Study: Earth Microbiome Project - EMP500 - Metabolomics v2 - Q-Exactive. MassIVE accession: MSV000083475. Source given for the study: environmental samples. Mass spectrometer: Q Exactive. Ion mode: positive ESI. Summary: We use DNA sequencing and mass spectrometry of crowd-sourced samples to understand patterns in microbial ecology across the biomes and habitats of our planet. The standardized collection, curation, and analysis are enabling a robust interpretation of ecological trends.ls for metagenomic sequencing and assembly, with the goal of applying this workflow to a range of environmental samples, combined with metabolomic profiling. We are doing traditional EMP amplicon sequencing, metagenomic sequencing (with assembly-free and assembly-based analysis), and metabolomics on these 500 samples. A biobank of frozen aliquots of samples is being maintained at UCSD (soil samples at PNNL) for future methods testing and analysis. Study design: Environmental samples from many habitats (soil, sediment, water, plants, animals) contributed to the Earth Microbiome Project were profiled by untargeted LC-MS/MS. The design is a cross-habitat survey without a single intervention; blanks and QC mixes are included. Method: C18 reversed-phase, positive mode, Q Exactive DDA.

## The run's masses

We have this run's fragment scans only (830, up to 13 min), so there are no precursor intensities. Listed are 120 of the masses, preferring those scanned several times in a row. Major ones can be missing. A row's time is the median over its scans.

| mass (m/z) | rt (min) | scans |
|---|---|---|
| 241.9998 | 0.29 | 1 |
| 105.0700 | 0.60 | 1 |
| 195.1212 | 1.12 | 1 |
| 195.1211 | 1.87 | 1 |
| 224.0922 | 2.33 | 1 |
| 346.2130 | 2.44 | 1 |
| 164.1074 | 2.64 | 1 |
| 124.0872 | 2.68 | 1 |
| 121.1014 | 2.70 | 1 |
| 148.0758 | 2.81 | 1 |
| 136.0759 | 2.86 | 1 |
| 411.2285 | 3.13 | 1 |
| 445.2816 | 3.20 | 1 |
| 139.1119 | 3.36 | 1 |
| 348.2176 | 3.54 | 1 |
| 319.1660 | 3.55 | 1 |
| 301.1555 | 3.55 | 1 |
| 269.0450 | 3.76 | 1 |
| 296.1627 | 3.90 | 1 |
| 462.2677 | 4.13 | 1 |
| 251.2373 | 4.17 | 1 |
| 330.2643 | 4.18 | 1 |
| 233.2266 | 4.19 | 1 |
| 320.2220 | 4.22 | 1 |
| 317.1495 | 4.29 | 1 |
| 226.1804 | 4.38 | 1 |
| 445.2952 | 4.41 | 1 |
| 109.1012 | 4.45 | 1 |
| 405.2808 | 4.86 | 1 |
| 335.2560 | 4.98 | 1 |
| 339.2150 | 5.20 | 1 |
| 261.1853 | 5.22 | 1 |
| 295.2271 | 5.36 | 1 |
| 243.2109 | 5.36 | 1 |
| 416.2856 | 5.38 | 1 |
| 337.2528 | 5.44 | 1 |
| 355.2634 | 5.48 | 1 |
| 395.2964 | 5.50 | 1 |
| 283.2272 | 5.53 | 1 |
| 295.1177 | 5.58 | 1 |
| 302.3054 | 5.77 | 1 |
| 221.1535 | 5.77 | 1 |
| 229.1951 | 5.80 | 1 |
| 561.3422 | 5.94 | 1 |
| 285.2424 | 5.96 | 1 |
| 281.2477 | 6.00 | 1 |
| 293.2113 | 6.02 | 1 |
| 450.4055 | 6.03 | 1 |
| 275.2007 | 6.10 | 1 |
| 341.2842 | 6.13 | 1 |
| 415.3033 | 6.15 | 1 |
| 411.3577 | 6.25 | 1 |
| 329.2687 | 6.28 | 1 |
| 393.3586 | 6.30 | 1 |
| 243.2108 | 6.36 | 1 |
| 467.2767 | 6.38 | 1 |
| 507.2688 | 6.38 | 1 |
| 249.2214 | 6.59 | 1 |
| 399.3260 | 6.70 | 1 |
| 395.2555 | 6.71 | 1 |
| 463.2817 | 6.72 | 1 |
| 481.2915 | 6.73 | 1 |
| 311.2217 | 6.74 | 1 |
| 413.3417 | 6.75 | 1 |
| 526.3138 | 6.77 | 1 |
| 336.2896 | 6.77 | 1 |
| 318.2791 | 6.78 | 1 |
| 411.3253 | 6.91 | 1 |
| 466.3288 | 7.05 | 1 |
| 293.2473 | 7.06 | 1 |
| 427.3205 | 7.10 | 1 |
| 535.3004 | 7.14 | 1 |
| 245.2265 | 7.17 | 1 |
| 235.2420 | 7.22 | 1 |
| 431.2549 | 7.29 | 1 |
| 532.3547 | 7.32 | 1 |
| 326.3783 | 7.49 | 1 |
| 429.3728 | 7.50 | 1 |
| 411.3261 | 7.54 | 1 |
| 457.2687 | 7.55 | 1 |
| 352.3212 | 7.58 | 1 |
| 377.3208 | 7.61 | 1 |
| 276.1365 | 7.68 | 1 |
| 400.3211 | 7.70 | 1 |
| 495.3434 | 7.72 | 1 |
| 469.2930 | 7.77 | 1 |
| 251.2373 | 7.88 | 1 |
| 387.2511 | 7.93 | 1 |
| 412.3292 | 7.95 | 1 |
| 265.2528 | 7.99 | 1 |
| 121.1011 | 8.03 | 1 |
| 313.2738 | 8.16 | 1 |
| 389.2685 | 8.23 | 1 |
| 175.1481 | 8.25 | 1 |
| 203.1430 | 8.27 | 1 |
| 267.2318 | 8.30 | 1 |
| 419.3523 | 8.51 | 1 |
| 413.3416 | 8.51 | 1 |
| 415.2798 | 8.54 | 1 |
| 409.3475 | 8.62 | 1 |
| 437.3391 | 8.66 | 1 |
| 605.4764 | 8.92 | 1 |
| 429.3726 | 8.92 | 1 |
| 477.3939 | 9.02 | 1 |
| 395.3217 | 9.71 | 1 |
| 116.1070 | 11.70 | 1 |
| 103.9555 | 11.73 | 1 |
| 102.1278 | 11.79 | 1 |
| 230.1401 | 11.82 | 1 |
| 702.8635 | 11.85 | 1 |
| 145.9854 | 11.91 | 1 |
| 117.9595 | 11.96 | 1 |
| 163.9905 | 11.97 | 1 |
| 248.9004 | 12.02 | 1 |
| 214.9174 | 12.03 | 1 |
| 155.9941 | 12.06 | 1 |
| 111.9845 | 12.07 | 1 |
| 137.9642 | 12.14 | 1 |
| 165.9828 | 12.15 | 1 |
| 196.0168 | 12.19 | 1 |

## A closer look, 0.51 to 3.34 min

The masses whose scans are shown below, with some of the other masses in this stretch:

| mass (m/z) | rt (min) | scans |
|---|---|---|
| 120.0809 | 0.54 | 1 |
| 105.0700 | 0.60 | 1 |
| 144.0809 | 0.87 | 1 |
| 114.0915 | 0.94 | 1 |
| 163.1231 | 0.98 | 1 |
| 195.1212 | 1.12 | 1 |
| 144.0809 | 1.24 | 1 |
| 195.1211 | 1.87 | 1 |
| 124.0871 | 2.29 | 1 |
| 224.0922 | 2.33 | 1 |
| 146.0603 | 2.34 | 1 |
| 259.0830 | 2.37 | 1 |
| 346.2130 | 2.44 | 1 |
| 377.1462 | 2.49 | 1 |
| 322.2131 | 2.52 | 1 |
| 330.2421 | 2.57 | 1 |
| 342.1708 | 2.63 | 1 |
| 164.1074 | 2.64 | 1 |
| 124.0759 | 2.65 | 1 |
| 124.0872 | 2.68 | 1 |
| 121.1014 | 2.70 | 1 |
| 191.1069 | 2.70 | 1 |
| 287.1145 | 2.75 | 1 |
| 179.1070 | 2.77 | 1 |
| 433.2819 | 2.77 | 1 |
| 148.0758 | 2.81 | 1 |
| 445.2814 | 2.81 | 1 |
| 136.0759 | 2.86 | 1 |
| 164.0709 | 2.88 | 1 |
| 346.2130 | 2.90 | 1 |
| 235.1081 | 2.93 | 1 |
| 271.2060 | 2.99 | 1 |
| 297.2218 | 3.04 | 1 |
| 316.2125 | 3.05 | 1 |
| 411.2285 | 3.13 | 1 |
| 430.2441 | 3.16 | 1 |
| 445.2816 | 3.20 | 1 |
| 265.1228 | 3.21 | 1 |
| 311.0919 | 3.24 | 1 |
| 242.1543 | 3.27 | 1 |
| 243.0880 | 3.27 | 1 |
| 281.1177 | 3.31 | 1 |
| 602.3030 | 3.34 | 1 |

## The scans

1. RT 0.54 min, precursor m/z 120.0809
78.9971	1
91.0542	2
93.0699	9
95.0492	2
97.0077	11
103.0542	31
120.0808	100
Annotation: Ion formula C8H10N+; adduct and structure open. Confidence 1.00.
Annotated peaks: 91.0542 = C7H7+ (loss of CH3N); 93.0699 = C7H9+ (loss of HCN); 103.0542 = C8H7+ (loss of NH3); 120.0808 = C8H10N+ precursor

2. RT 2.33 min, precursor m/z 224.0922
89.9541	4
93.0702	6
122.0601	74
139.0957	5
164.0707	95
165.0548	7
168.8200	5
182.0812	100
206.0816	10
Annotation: C11H14NO4+; most likely C11H13NO4 as [M+H]+. No structure assigned. Confidence 0.97. Likely class: Phenylpropanoic acids.
Annotated peaks: 93.0702 = C7H9+ (loss of C4H5NO4); 122.0601 = C7H8NO+ (loss of C4H6O3); 164.0707 = C9H10NO2+ (loss of C2H4O2); 165.0548 = C9H9O3+ (loss of C2H5NO); 182.0812 = C9H12NO3+ (loss of C2H2O); 206.0816 = C11H12NO3+ (loss of H2O)
Ranked candidates for C11H13NO4 [M+H]+: 3-(3-acetamido-4-hydroxyphenyl)propanoic acid, CC(=O)Nc1cc(CCC(=O)O)ccc1O (0.26); none of these (0.74)

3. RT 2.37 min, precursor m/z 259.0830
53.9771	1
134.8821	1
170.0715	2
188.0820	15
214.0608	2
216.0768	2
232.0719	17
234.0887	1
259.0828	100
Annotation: C12H11N4O3+; most likely C12H10N4O3 as [M+H]+. No structure assigned. Confidence 0.98. Likely class: Pteridines and derivatives.
Annotated peaks: 170.0715 = C10H8N3+ (loss of C2H3NO3); 188.0820 = C10H10N3O+ (loss of C2HNO2); 214.0608 = C11H8N3O2+ (loss of CH3NO); 216.0768 = C11H10N3O2+ (loss of HNCO); 232.0719 = C11H10N3O3+ (loss of HCN); 259.0828 = C12H11N4O3+ precursor
Ranked candidates for C12H10N4O3 [M+H]+: 8-methoxy-7-methyl-1H-benzo[g]pteridine-2,4-dione, COc1cc2nc3[nH]c(=O)[nH]c(=O)c3nc2cc1C (0.10); 11-hydroxylumichrome, Cc1cc2nc3[nH]c(=O)[nH]c(=O)c3nc2cc1CO (0.07); none of these (0.83)

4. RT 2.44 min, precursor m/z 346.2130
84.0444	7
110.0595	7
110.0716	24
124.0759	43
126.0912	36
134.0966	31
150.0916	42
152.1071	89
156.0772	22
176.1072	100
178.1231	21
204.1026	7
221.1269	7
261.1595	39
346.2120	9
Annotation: Tentative composition C19H28N3O3+. Confidence 0.60.
Annotated peaks: 84.0444 = C4H6NO+; 110.0595 = C6H8NO+; 110.0716 = C5H8N3+; 124.0759 = C7H10NO+; 126.0912 = C7H12NO+; 134.0966 = C9H12N+; 150.0916 = C9H12NO+ (loss of C10H16N2O2); 152.1071 = C9H14NO+ (loss of C10H14N2O2); 156.0772 = C6H10N3O2+ (loss of C13H18O); 176.1072 = C11H14NO+ (loss of C8H14N2O2); 178.1231 = C11H16NO+ (loss of C8H12N2O2); 204.1026 = C12H14NO2+ (loss of C7H14N2O); 261.1595 = C15H21N2O2+ (loss of C4H7NO); 346.2120 = C19H28N3O3+ precursor

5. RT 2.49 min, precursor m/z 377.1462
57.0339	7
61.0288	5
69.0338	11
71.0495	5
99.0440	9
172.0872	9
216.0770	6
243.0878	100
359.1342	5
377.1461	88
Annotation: Level 2: Riboflavin | C17H20N4O6 | [M+H]+ | c12cc(C)c(C)cc1nc1c(=O)[nH]c(=O)nc-1n2CC(O)C(O)C(O)CO. Compound class: Organoheterocyclic compounds / Pteridines and derivatives.
Annotated peaks: 57.0339 = C3H5O+; 61.0288 = C2H5O2+; 69.0338 = C4H5O+; 71.0495 = C4H7O+; 99.0440 = C5H7O2+; 172.0872 = C10H10N3+; 216.0770 = C11H10N3O2+ (loss of C6H11NO4); 243.0878 = C12H11N4O2+ (piece *n1c2nc(=O)[nH]c(=O)c-2nc2cc(C)c(C)cc21); 359.1342 = C17H19N4O5+ (loss of H2O); 377.1461 = C17H21N4O6+ precursor

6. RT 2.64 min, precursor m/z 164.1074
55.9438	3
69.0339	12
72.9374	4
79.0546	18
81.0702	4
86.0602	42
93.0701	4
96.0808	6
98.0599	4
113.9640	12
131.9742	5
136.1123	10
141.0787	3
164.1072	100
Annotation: Ion formula C10H14NO+; adduct and structure open. Confidence 0.99.
Annotated peaks: 69.0339 = C4H5O+ (loss of C6H9N); 79.0546 = C6H7+ (loss of C4H7NO); 81.0702 = C6H9+ (loss of C4H5NO); 86.0602 = C4H8NO+ (loss of C6H6); 93.0701 = C7H9+ (loss of C3H5NO); 96.0808 = C6H10N+ (loss of C4H4O); 98.0599 = C5H8NO+ (loss of C5H6); 136.1123 = C9H14N+ (loss of CO); 164.1072 = C10H14NO+ precursor

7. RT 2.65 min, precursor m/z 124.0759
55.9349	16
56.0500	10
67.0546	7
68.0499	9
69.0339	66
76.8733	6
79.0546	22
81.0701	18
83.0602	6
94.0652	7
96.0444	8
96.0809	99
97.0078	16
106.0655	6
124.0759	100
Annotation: Ion formula C7H10NO+; adduct and structure open. Confidence 1.00.
Annotated peaks: 56.0500 = C3H6N+ (loss of C4H4O); 67.0546 = C5H7+ (loss of C2H3NO); 68.0499 = C4H6N+ (loss of C3H4O); 69.0339 = C4H5O+ (loss of C3H5N); 79.0546 = C6H7+ (loss of CH3NO); 81.0701 = C6H9+ (loss of HNCO); 94.0652 = C6H8N+ (loss of CH2O); 96.0444 = C5H6NO+ (loss of C2H4); 96.0809 = C6H10N+ (loss of CO); 106.0655 = C7H8N+ (loss of H2O); 124.0759 = C7H10NO+ precursor

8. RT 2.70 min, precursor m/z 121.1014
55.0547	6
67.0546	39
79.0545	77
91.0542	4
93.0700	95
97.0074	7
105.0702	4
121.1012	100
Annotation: Ion formula C9H13+; adduct and structure open. Confidence 1.00.
Annotated peaks: 55.0547 = C4H7+ (loss of C5H6); 67.0546 = C5H7+ (loss of C4H6); 79.0545 = C6H7+ (loss of C3H6); 91.0542 = C7H7+ (loss of C2H6); 93.0700 = C7H9+ (loss of C2H4); 105.0702 = C8H9+ (loss of CH4)

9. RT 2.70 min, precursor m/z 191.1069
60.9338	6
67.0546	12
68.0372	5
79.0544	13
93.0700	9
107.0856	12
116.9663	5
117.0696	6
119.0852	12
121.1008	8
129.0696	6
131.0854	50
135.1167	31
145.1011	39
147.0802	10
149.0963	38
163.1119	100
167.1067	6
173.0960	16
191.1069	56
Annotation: Ion formula C12H15O2+; adduct and structure open. Confidence 1.00.
Annotated peaks: 67.0546 = C5H7+ (loss of C7H8O2); 79.0544 = C6H7+ (loss of C6H8O2); 93.0700 = C7H9+ (loss of C5H6O2); 107.0856 = C8H11+ (loss of C4H4O2); 117.0696 = C9H9+ (loss of C3H6O2); 119.0852 = C9H11+ (loss of C3H4O2); 129.0696 = C10H9+ (loss of C2H6O2); 131.0854 = C10H11+ (loss of C2H4O2); 135.1167 = C10H15+ (loss of C2O2); 145.1011 = C11H13+ (loss of CH2O2); 147.0802 = C10H11O+ (loss of C2H4O); 149.0963 = C10H13O+ (loss of C2H2O); 163.1119 = C11H15O+ (loss of CO); 173.0960 = C12H13O+ (loss of H2O); 191.1069 = C12H15O2+ precursor

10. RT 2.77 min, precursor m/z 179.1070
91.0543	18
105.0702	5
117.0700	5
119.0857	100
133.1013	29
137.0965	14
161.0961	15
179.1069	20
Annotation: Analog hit: 3-hydroxy-4,6-nonadienoic acid | CCC=CC=CC(O)CC(=O)O | [M+H-H2O]+ | delta +26.0157 | +C2H2. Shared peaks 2, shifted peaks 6. That gives C11H15O2+. Reads as C2H2 more (two carbons and a double bond). The scaffold is a hypothesis.
Annotated peaks: 91.0543 = C7H7+ (loss of C4H8O2); 105.0702 = C8H9+ (loss of C3H6O2); 117.0700 = C9H9+ (loss of C2H6O2); 119.0857 = C9H11+ (loss of C2H4O2); 133.1013 = C10H13+ (loss of CH2O2); 137.0965 = C9H13O+ (loss of C2H2O); 161.0961 = C11H13O+ (loss of H2O); 179.1069 = C11H15O2+ precursor

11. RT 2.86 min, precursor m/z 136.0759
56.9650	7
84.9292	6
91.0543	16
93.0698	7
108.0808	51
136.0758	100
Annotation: Ion formula C8H10NO+; adduct and structure open. Confidence 0.99.
Annotated peaks: 91.0543 = C7H7+ (loss of CH3NO); 93.0698 = C7H9+ (loss of HNCO); 108.0808 = C7H10N+ (loss of CO); 136.0758 = C8H10NO+ precursor

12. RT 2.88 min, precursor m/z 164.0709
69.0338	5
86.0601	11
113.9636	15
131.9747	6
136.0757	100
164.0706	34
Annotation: Ion formula C9H10NO2+; adduct and structure open. Confidence 0.99.
Annotated peaks: 69.0338 = C4H5O+ (loss of C5H5NO); 136.0757 = C8H10NO+ (loss of CO); 164.0706 = C9H10NO2+ precursor

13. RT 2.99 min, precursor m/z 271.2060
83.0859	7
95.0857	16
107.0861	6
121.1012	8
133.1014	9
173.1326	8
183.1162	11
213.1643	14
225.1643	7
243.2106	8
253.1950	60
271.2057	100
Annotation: Ion formula C19H27O+; adduct and structure open. Confidence 1.00.
Annotated peaks: 83.0859 = C6H11+ (loss of C13H16O); 95.0857 = C7H11+ (loss of C12H16O); 107.0861 = C8H11+ (loss of C11H16O); 133.1014 = C10H13+ (loss of C9H14O); 173.1326 = C13H17+ (loss of C6H10O); 183.1162 = C14H15+ (loss of C5H12O); 213.1643 = C16H21+ (loss of C3H6O); 225.1643 = C17H21+ (loss of C2H6O); 243.2106 = C18H27+ (loss of CO); 253.1950 = C19H25+ (loss of H2O); 271.2057 = C19H27O+ precursor

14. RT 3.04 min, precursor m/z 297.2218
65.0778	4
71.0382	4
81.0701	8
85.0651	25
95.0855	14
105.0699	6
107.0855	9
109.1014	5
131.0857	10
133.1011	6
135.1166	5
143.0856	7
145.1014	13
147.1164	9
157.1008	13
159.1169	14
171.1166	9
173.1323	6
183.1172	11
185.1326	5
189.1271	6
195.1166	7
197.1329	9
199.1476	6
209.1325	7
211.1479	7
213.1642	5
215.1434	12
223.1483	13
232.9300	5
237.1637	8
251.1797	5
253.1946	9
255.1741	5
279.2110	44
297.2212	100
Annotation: Ion formula C21H29O+; adduct and structure open. Confidence 0.96.
Annotated peaks: 81.0701 = C6H9+; 85.0651 = C5H9O+; 95.0855 = C7H11+; 105.0699 = C8H9+ (loss of C13H20O); 107.0855 = C8H11+ (loss of C13H18O); 109.1014 = C8H13+ (loss of C13H16O); 131.0857 = C10H11+ (loss of C11H18O); 133.1011 = C10H13+ (loss of C11H16O); 135.1166 = C10H15+ (loss of C11H14O); 143.0856 = C11H11+ (loss of C10H18O); 145.1014 = C11H13+ (loss of C10H16O); 147.1164 = C11H15+ (loss of C10H14O); 157.1008 = C12H13+ (loss of C9H16O); 159.1169 = C12H15+ (loss of C9H14O); 171.1166 = C13H15+ (loss of C8H14O); 173.1323 = C13H17+ (loss of C8H12O); 183.1172 = C14H15+ (loss of C7H14O); 185.1326 = C14H17+ (loss of C7H12O); 189.1271 = C13H17O+ (loss of C8H12); 195.1166 = C15H15+ (loss of C6H14O); 197.1329 = C15H17+ (loss of C6H12O); 199.1476 = C15H19+ (loss of C6H10O); 209.1325 = C16H17+ (loss of C5H12O); 211.1479 = C16H19+ (loss of C5H10O); 213.1642 = C16H21+ (loss of C5H8O); 215.1434 = C15H19O+ (loss of C6H10); 223.1483 = C17H19+ (loss of C4H10O); 237.1637 = C18H21+ (loss of C3H8O); 251.1797 = C19H23+ (loss of C2H6O); 253.1946 = C19H25+ (loss of C2H4O); 255.1741 = C18H23O+ (loss of C3H6); 279.2110 = C21H27+ (loss of H2O); 297.2212 = C21H29O+ precursor

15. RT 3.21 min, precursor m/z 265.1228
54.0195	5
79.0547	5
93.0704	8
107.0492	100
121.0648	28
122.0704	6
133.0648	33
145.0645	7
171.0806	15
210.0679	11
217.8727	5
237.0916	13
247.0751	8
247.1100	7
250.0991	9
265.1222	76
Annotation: Ion formula C18H17O2+; adduct and structure open. Confidence 1.00.
Annotated peaks: 79.0547 = C6H7+ (loss of C12H10O2); 93.0704 = C7H9+ (loss of C11H8O2); 107.0492 = C7H7O+ (loss of C11H10O); 121.0648 = C8H9O+ (loss of C10H8O); 133.0648 = C9H9O+ (loss of C9H8O); 145.0645 = C10H9O+ (loss of C8H8O); 171.0806 = C12H11O+ (loss of C6H6O); 210.0679 = C14H10O2+•; 237.0916 = C16H13O2+ (loss of C2H4); 265.1222 = C18H17O2+ precursor
Ranked candidates: 5,6,11,12-tetrahydrochrysene-2,8-diol, Oc1ccc2c(c1)CCC1=C2CCc2cc(O)ccc21 as [M+H]+ (0.06); 3'-methyl-2,2'-spirobi[1,3-dihydroindene]-1',5,5'-triol, CC1c2cc(O)ccc2C(O)C12Cc1ccc(O)cc1C2 as [M+H-H2O]+ (0.04); none of these (0.90)

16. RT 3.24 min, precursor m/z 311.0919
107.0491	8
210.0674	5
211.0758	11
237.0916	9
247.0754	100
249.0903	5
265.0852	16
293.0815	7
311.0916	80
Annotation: C18H15O5+; most likely C18H14O5 as [M+H]+. No structure assigned. Confidence 0.97.
Annotated peaks: 107.0491 = C7H7O+; 211.0758 = C14H11O2+ (loss of C4H4O3); 237.0916 = C16H13O2+ (loss of C2H2O3); 247.0754 = C17H11O2+ (loss of CH2O2 + H2O); 249.0903 = C17H13O2+ (loss of CH2O3); 265.0852 = C17H13O3+ (loss of CH2O2); 293.0815 = C18H13O4+ (loss of H2O); 311.0916 = C18H15O5+ precursor

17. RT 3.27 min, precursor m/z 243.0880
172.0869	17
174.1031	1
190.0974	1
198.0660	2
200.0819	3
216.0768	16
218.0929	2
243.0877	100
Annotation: Putatively lumichrome (C12H10N4O2, [M+H]+): Cc1cc2nc3nc(O)nc(O)c3nc2cc1C Regioisomers cannot be ruled out by MS2. Compound class: Organoheterocyclic compounds > Pteridines and derivatives.
Annotated peaks: 172.0869 = C10H10N3+ (loss of C2HNO2); 198.0660 = C11H8N3O+ (loss of CH3NO); 200.0819 = C11H10N3O+ (loss of HNCO); 216.0768 = C11H10N3O2+ (loss of HCN); 243.0877 = C12H11N4O2+ precursor

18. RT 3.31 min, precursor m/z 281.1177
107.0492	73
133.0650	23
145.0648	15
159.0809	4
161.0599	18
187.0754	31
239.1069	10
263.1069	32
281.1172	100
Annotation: Ion formula C18H17O3+; adduct and structure open. Confidence 1.00.
Annotated peaks: 107.0492 = C7H7O+ (loss of C11H10O2); 133.0650 = C9H9O+ (loss of C9H8O2); 145.0648 = C10H9O+ (loss of C8H8O2); 159.0809 = C11H11O+ (loss of C7H6O2); 161.0599 = C10H9O2+ (loss of C8H8O); 187.0754 = C12H11O2+ (loss of C6H6O); 239.1069 = C16H15O2+ (loss of C2H2O); 263.1069 = C18H15O2+ (loss of H2O); 281.1172 = C18H17O3+ precursor

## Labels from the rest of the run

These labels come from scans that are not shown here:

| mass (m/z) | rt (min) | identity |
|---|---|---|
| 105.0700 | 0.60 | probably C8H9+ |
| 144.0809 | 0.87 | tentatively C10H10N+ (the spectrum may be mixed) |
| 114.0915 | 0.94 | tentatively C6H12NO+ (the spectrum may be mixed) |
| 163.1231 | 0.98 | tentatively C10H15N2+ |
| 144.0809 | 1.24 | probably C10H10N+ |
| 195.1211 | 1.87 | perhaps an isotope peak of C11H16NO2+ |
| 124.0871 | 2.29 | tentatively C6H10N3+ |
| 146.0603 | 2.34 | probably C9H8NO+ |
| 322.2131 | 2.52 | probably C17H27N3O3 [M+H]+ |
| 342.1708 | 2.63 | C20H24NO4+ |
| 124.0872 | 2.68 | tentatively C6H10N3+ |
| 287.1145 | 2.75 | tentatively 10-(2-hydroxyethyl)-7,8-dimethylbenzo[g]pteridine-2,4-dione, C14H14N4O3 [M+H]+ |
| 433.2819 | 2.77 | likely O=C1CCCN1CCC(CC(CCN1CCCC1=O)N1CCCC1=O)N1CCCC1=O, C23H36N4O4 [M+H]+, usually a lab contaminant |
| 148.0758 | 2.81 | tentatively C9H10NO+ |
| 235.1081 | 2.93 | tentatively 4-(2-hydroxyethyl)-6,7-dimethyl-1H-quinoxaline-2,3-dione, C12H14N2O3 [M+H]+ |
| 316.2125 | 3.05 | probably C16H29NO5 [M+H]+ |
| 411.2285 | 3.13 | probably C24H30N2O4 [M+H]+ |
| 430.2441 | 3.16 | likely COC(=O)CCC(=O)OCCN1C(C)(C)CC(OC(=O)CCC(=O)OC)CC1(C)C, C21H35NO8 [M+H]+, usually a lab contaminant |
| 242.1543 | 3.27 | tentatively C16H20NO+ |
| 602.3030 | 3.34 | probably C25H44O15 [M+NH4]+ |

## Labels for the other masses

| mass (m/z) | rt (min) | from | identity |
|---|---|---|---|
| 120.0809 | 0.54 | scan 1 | C8H10N+ |
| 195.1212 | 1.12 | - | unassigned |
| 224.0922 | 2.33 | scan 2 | probably C11H13NO4 [M+H]+ |
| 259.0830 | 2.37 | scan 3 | probably C12H10N4O3 [M+H]+ |
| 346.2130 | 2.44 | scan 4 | tentatively C19H28N3O3+ |
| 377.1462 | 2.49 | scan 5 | putatively Riboflavin, C17H20N4O6 [M+H]+ |
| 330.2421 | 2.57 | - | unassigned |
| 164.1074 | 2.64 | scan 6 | C10H14NO+ |
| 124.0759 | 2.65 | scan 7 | C7H10NO+ |
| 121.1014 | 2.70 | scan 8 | C9H13+ |
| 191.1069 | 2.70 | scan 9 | C12H15O2+ |
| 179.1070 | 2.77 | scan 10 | C11H15O2+ |
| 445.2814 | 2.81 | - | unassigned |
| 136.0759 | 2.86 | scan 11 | C8H10NO+ |
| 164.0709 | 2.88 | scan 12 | C9H10NO2+ |
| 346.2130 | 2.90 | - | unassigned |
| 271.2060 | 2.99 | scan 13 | C19H27O+ |
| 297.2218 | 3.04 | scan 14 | C21H29O+ |
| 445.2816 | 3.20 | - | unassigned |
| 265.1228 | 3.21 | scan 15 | C18H17O2+ |
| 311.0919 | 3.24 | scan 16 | probably C18H14O5 [M+H]+ |
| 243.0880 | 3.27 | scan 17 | putatively lumichrome, C12H10N4O2 [M+H]+ |
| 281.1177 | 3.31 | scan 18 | C18H17O3+ |